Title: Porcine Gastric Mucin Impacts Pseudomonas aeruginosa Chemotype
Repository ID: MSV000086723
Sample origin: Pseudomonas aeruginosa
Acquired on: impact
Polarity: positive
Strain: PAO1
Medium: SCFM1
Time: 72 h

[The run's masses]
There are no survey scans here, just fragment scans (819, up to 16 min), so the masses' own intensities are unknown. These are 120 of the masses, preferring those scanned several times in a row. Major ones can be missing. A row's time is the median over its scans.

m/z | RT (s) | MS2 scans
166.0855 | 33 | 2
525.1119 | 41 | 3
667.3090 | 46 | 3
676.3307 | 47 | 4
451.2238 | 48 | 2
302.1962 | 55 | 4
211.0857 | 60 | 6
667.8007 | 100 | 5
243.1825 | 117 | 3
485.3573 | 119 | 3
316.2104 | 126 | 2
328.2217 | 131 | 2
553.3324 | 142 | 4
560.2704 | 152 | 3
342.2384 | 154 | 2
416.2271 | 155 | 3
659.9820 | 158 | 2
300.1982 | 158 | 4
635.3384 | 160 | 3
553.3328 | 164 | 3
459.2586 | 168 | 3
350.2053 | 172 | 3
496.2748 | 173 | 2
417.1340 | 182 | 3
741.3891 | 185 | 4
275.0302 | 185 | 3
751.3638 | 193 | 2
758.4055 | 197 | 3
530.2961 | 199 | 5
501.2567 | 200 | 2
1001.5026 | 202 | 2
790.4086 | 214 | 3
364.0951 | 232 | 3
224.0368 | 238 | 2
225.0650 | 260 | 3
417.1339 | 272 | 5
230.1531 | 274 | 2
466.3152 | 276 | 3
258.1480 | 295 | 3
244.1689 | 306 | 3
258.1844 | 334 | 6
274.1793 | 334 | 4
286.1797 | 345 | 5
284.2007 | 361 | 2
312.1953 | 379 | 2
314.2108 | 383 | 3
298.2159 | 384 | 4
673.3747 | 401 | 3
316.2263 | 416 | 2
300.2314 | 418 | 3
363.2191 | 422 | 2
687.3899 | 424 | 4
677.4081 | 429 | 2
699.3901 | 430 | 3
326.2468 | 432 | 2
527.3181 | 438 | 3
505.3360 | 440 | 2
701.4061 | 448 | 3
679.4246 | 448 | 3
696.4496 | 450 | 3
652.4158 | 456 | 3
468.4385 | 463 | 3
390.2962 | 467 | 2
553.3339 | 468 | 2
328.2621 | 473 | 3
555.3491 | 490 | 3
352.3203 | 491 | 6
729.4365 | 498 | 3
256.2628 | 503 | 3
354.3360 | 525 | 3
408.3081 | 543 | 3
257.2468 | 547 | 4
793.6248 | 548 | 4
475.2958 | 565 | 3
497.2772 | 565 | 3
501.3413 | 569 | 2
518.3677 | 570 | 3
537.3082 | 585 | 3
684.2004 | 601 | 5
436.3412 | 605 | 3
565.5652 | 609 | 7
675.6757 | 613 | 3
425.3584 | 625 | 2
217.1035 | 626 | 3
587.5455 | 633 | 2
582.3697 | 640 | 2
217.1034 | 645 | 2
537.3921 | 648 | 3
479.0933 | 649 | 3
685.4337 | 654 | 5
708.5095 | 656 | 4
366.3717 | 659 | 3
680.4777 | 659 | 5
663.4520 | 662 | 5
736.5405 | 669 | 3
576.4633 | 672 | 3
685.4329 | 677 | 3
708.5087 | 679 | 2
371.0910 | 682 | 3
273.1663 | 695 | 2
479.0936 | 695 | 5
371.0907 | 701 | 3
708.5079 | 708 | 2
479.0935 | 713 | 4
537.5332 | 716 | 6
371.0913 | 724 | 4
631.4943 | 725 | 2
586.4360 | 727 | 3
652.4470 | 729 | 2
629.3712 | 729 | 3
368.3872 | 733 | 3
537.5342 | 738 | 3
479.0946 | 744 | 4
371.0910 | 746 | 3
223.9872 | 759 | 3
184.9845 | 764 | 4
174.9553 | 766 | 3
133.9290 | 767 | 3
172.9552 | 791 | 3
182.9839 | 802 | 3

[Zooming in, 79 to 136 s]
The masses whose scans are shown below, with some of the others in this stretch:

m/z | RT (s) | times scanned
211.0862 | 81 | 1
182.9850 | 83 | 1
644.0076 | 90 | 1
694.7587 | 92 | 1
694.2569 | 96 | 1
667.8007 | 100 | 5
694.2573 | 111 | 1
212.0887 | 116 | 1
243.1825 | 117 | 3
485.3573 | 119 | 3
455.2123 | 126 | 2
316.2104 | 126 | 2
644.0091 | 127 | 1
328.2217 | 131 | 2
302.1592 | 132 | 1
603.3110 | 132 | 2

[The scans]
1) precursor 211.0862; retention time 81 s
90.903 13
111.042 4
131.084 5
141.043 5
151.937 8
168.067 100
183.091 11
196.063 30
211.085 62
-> [M+H]+ of C13H10N2O, probably Pyocyanin, C[n+]1c2ccccc2nc2c([O-])cccc21. Likely class: Diazanaphthalenes.
Peak formulas, by exact mass: 168.067: C11H8N2+• | 183.091: C12H11N2+ loss of CO | 196.063: C12H8N2O+• | 211.085: precursor
Possible structures for C13H10N2O [M+H]+ (probability): Pyocyanin, C[n+]1c2ccccc2nc2c([O-])cccc21: 86% | something else: 14%

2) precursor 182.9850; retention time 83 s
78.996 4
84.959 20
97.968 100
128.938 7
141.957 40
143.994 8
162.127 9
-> Likely inorganic or metal-containing ion.

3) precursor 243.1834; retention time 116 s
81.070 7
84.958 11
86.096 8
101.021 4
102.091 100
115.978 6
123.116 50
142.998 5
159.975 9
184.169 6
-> By mass alone: 123.116 C9H15+, 86.096 C5H12N+, 81.070 C6H9+.

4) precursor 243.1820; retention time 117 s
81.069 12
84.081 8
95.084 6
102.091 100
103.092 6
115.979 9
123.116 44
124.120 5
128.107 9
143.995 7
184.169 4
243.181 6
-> By mass alone: 128.107 C7H14NO+, 123.116 C9H15+, 84.081 C5H10N+, 81.069 C6H9+.

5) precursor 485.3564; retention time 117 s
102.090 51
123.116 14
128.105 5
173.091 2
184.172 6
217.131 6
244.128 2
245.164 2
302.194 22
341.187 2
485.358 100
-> [M+H]+ of C26H48N2O6; best candidate, uncertain: CC1(C)CC(OC(=O)CCC(=O)OC2CC(C)(C)N(CCO)C(C)(C)C2)CC(C)(C)N1CCO.
Peak formulas, by exact mass: 102.090: C5H12NO+ | 123.116: C9H15+ | 173.091: C7H13N2O3+ | 245.164: C15H21N2O+ | 302.194: C15H28NO5+ | 485.358: precursor
Possible structures for C26H48N2O6 [M+H]+ (probability): CC1(C)CC(OC(=O)CCC(=O)OC2CC(C)(C)N(CCO)C(C)(C)C2)CC(C)(C)N1CCO: 69% | CCON1C(C)(C)CC(OC(=O)CCC(=O)OC2CC(C)(C)N(OCC)C(C)(C)C2)CC1(C)C: 4% | something else: 27%

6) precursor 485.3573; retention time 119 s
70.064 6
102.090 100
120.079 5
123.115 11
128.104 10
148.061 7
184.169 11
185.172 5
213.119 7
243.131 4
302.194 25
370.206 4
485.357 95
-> C26H49N2O6+; most likely C26H48N2O6 as [M+H]+. No structure assigned. A better scan would help confirm this.
Peak formulas, by exact mass: 102.090: C5H12NO+ | 184.169: C11H22NO+ | 302.194: C15H28NO5+ | 485.357: precursor
Possible structures for C26H48N2O6 [M+H]+ (probability): CC1(C)CC(OC(=O)CCC(=O)OC2CC(C)(C)N(CCO)C(C)(C)C2)CC(C)(C)N1CCO: 15% | CC(O)N1C(C)(C)CC(OC(=O)CCC(=O)OC2CC(C)(C)N(C(C)O)C(C)(C)C2)CC1(C)C: 11% | CCON1C(C)(C)CC(OC(=O)CCC(=O)OC2CC(C)(C)N(OCC)C(C)(C)C2)CC1(C)C: 6% | something else: 68%

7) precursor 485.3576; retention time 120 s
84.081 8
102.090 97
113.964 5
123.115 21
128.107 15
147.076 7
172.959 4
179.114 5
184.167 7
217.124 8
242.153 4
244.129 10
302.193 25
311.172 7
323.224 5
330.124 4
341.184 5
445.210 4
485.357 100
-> C26H49N2O6+; most likely C26H48N2O6 as [M+H]+. No structure assigned. A better scan would help confirm this.
Peak formulas, by exact mass: 84.081: C5H10N+ | 102.090: C5H12NO+ | 128.107: C7H14NO+ | 147.076: C5H11N2O3+ | 242.153: C16H20NO+ | 485.357: precursor
Possible structures for C26H48N2O6 [M+H]+ (probability): CC1(C)CC(OC(=O)CCC(=O)OC2CC(C)(C)N(CCO)C(C)(C)C2)CC(C)(C)N1CCO: 15% | CC(O)N1C(C)(C)CC(OC(=O)CCC(=O)OC2CC(C)(C)N(C(C)O)C(C)(C)C2)CC1(C)C: 11% | CCON1C(C)(C)CC(OC(=O)CCC(=O)OC2CC(C)(C)N(OCC)C(C)(C)C2)CC1(C)C: 6% | something else: 68%

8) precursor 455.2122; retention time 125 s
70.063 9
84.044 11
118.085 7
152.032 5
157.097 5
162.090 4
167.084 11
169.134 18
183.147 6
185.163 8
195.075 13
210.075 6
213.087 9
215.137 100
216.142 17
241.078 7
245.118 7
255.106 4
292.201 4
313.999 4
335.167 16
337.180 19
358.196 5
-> C20H31N4O8+; most likely C20H30N4O8 as [M+H]+. No structure assigned. Likely class: Polypeptides. A better scan would help confirm this.
Peak formulas, by exact mass: 84.044: C4H6NO+ | 118.085: C5H12NO2+ | 157.097: C7H13N2O2+ | 162.090: C10H12NO+ | 167.084: C13H11+ | 185.163: C10H21N2O+ | 195.075: C9H11N2O3+ | 210.075: C10H12NO4+ | 213.087: C9H13N2O4+ | 215.137: C10H19N2O3+ | 241.078: C5H13N4O7+ | 255.106: C9H19O8+ | 292.201: C16H26N3O2+ | 358.196: C16H28N3O6+ loss of C4H3NO2
Possible structures for C20H30N4O8 [M+H]+ (probability): CC(C)C(NC(=O)C1CCCN1C(=O)C(CCC(=O)O)NC(=O)C1CCC(=O)N1)C(=O)O (in silico): 18% | something else: 82%

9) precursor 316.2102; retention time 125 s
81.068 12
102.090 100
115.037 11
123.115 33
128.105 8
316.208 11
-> C16H30NO5+; most likely C16H29NO5 as [M+H]+. No structure assigned. A better scan would help confirm this.
Peak formulas, by exact mass: 102.090: C5H12NO+ | 316.208: precursor

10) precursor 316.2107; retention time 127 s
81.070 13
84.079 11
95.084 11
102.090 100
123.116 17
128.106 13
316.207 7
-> The ion is C16H30NO5+. A better scan would help confirm this.

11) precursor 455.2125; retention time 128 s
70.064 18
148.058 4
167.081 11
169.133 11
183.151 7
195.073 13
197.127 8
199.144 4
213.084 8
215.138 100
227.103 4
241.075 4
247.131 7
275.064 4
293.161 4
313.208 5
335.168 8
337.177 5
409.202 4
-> C20H31N4O8+; most likely C20H30N4O8 as [M+H]+. No structure assigned. Likely class: Polypeptides. A better scan would help confirm this.
Peak formulas, by exact mass: 167.081: C8H11N2O2+ | 169.133: C9H17N2O+ | 197.127: C10H17N2O2+ | 199.144: C10H19N2O2+ | 215.138: C10H19N2O3+ | 241.075: C17H9N2+ | 247.131: C15H19O3+ | 335.168: C15H27O8+
Possible structures for C20H30N4O8 [M+H]+ (probability): CC(C)C(NC(=O)C1CCCN1C(=O)C(CCC(=O)O)NC(=O)C1CCC(=O)N1)C(=O)O (in silico): 20% | something else: 80%

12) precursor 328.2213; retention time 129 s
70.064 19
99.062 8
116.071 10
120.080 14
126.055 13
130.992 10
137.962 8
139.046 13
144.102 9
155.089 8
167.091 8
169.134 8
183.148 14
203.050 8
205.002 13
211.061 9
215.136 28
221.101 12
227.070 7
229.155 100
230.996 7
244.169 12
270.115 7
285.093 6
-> [M+H]+ of C16H29N3O4; a weak lead is Diprotin B, CC(C)CC(NC(=O)C1CCCN1C(=O)C(N)C(C)C)C(=O)O or something close to it.
Peak formulas, by exact mass: 116.071: C5H10NO2+ | 120.080: C8H10N+ | 126.055: C6H8NO2+ | 183.148: C10H19N2O+ | 229.155: C11H21N2O3+ loss of C5H9NO
Possible structures for C16H29N3O4 [M+H]+ (probability): Diprotin B, CC(C)CC(NC(=O)C1CCCN1C(=O)C(N)C(C)C)C(=O)O: 34% | CCC(C)C(NC(=O)C1CCCN1C(=O)C(N)C(C)C)C(=O)O: 23% | Ile-Pro-Val, CCC(C)C(N)C(=O)N1CCCC1C(=O)NC(C(=O)O)C(C)C: 7% | something else: 36%

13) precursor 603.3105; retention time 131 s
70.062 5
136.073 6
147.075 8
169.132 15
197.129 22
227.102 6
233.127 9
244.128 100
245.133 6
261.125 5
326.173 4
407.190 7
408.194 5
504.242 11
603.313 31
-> Likely CC(C)C(N)C(=O)N1CCCC1C(=O)NC(Cc1ccc(O)cc1)C(=O)N1CCCC1C(=O)NC(CCC(N)=O)C(=O)O or a close isomer (C29H42N6O8, [M+H]+). Likely class: Polypeptides.
Peak formulas, by exact mass: 147.075: C5H11N2O3+ | 197.129: C10H17N2O2+ | 227.102: C10H15N2O4+ | 233.127: C13H17N2O2+ | 244.128: C10H18N3O4+ | 326.173: C20H24NO3+ | 407.190: C19H27N4O6+ | 504.242: C24H34N5O7+ loss of C5H9NO | 603.313: precursor

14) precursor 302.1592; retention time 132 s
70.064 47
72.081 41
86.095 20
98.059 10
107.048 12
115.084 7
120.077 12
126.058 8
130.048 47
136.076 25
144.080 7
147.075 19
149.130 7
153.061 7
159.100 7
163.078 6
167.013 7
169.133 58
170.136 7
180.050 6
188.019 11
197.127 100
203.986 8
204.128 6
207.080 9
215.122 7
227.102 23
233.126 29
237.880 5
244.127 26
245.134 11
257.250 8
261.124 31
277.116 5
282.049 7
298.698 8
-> By mass alone: 169.133 C9H17N2O+, 72.081 C4H10N+, 70.064 C4H8N+. Often a marker: 70.064 (proline immonium); isomers are possible.

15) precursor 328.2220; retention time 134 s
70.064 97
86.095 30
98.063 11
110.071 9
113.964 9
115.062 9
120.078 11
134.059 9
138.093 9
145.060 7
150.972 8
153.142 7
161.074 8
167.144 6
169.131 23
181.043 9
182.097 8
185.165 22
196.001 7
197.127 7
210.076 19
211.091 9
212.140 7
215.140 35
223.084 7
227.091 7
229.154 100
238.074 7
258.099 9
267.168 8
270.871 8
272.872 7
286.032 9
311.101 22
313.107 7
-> C16H30N3O4+; most likely C16H29N3O4 as [M+H]+. No structure assigned. Likely class: Carboxylic acids and derivatives.
Peak formulas, by exact mass: 70.064: C4H8N+ | 86.095: C5H12N+ | 110.071: C5H8N3+ | 134.059: C8H8NO+ | 145.060: C5H9N2O3+ | 185.165: C10H21N2O+ | 197.127: C10H17N2O2+ | 229.154: C11H21N2O3+ loss of C5H9NO | 267.168: C14H23N2O3+ loss of C2H7NO
Possible structures for C16H29N3O4 [M+H]+ (probability): CCC(C)C(NC(=O)C1CCCN1C(=O)C(N)C(C)C)C(=O)O: 21% | Diprotin B, CC(C)CC(NC(=O)C1CCCN1C(=O)C(N)C(C)C)C(=O)O: 13% | Ile-Pro-Val, CCC(C)C(N)C(=O)N1CCCC1C(=O)NC(C(=O)O)C(C)C: 9% | something else: 57%

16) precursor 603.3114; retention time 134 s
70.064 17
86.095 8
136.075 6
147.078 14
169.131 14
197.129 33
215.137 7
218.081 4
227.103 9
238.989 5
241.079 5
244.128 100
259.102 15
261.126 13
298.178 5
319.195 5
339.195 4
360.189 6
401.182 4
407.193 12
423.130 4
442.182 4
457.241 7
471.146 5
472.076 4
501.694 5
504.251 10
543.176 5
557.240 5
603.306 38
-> Best ion formula, uncertain: C29H43N6O8+.
Peak formulas, by exact mass: 136.075: C8H10NO+ | 147.078: C8H9N3+• | 218.081: C12H12NO3+ | 244.128: C10H18N3O4+ | 259.102: C9H15N4O5+ | 261.126: C19H17O+ | 298.178: C19H24NO2+ | 319.195: C13H27N4O5+ | 339.195: C22H27O3+ | 457.241: C24H33N4O5+ | 603.306: precursor
Possible structures for C29H42N6O8 [M+H]+ (probability): CC(C)C(N)C(=O)N1CCCC1C(=O)NC(Cc1ccc(O)cc1)C(=O)N1CCCC1C(=O)NC(CCC(N)=O)C(=O)O: 38% | CC(C)C(NC(=O)C1CCCN1)C(=O)NC(Cc1ccc(O)cc1)C(=O)NC(CCC(N)=O)C(=O)N1CCCC1C(=O)O (in silico): 3% | something else: 59%

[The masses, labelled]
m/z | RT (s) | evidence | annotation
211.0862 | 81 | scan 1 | likely Pyocyanin, C13H10N2O [M+H]+
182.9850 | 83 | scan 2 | probably an inorganic or metal-containing ion
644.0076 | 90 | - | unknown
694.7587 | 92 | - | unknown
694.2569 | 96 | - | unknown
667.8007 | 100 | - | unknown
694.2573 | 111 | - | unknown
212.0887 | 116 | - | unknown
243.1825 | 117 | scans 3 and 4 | unknown
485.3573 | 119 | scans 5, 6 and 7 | tentatively CC1(C)CC(OC(=O)CCC(=O)OC2CC(C)(C)N(CCO)C(C)(C)C2)CC(C)(C)N1CCO, C26H48N2O6 [M+H]+, usually a lab contaminant
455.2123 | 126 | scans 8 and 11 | probably C20H30N4O8 [M+H]+
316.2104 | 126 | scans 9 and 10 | probably C16H29NO5 [M+H]+
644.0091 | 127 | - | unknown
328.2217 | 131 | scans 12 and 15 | tentatively Diprotin B or an isomer, C16H29N3O4 [M+H]+
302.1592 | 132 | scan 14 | unknown
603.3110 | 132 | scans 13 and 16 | likely CC(C)C(N)C(=O)N1CCCC1C(=O)NC(Cc1ccc(O)cc1)C(=O)N1CCCC1C(=O)NC(CCC(N)=O)C(=O)O or an isomer, C29H42N6O8 [M+H]+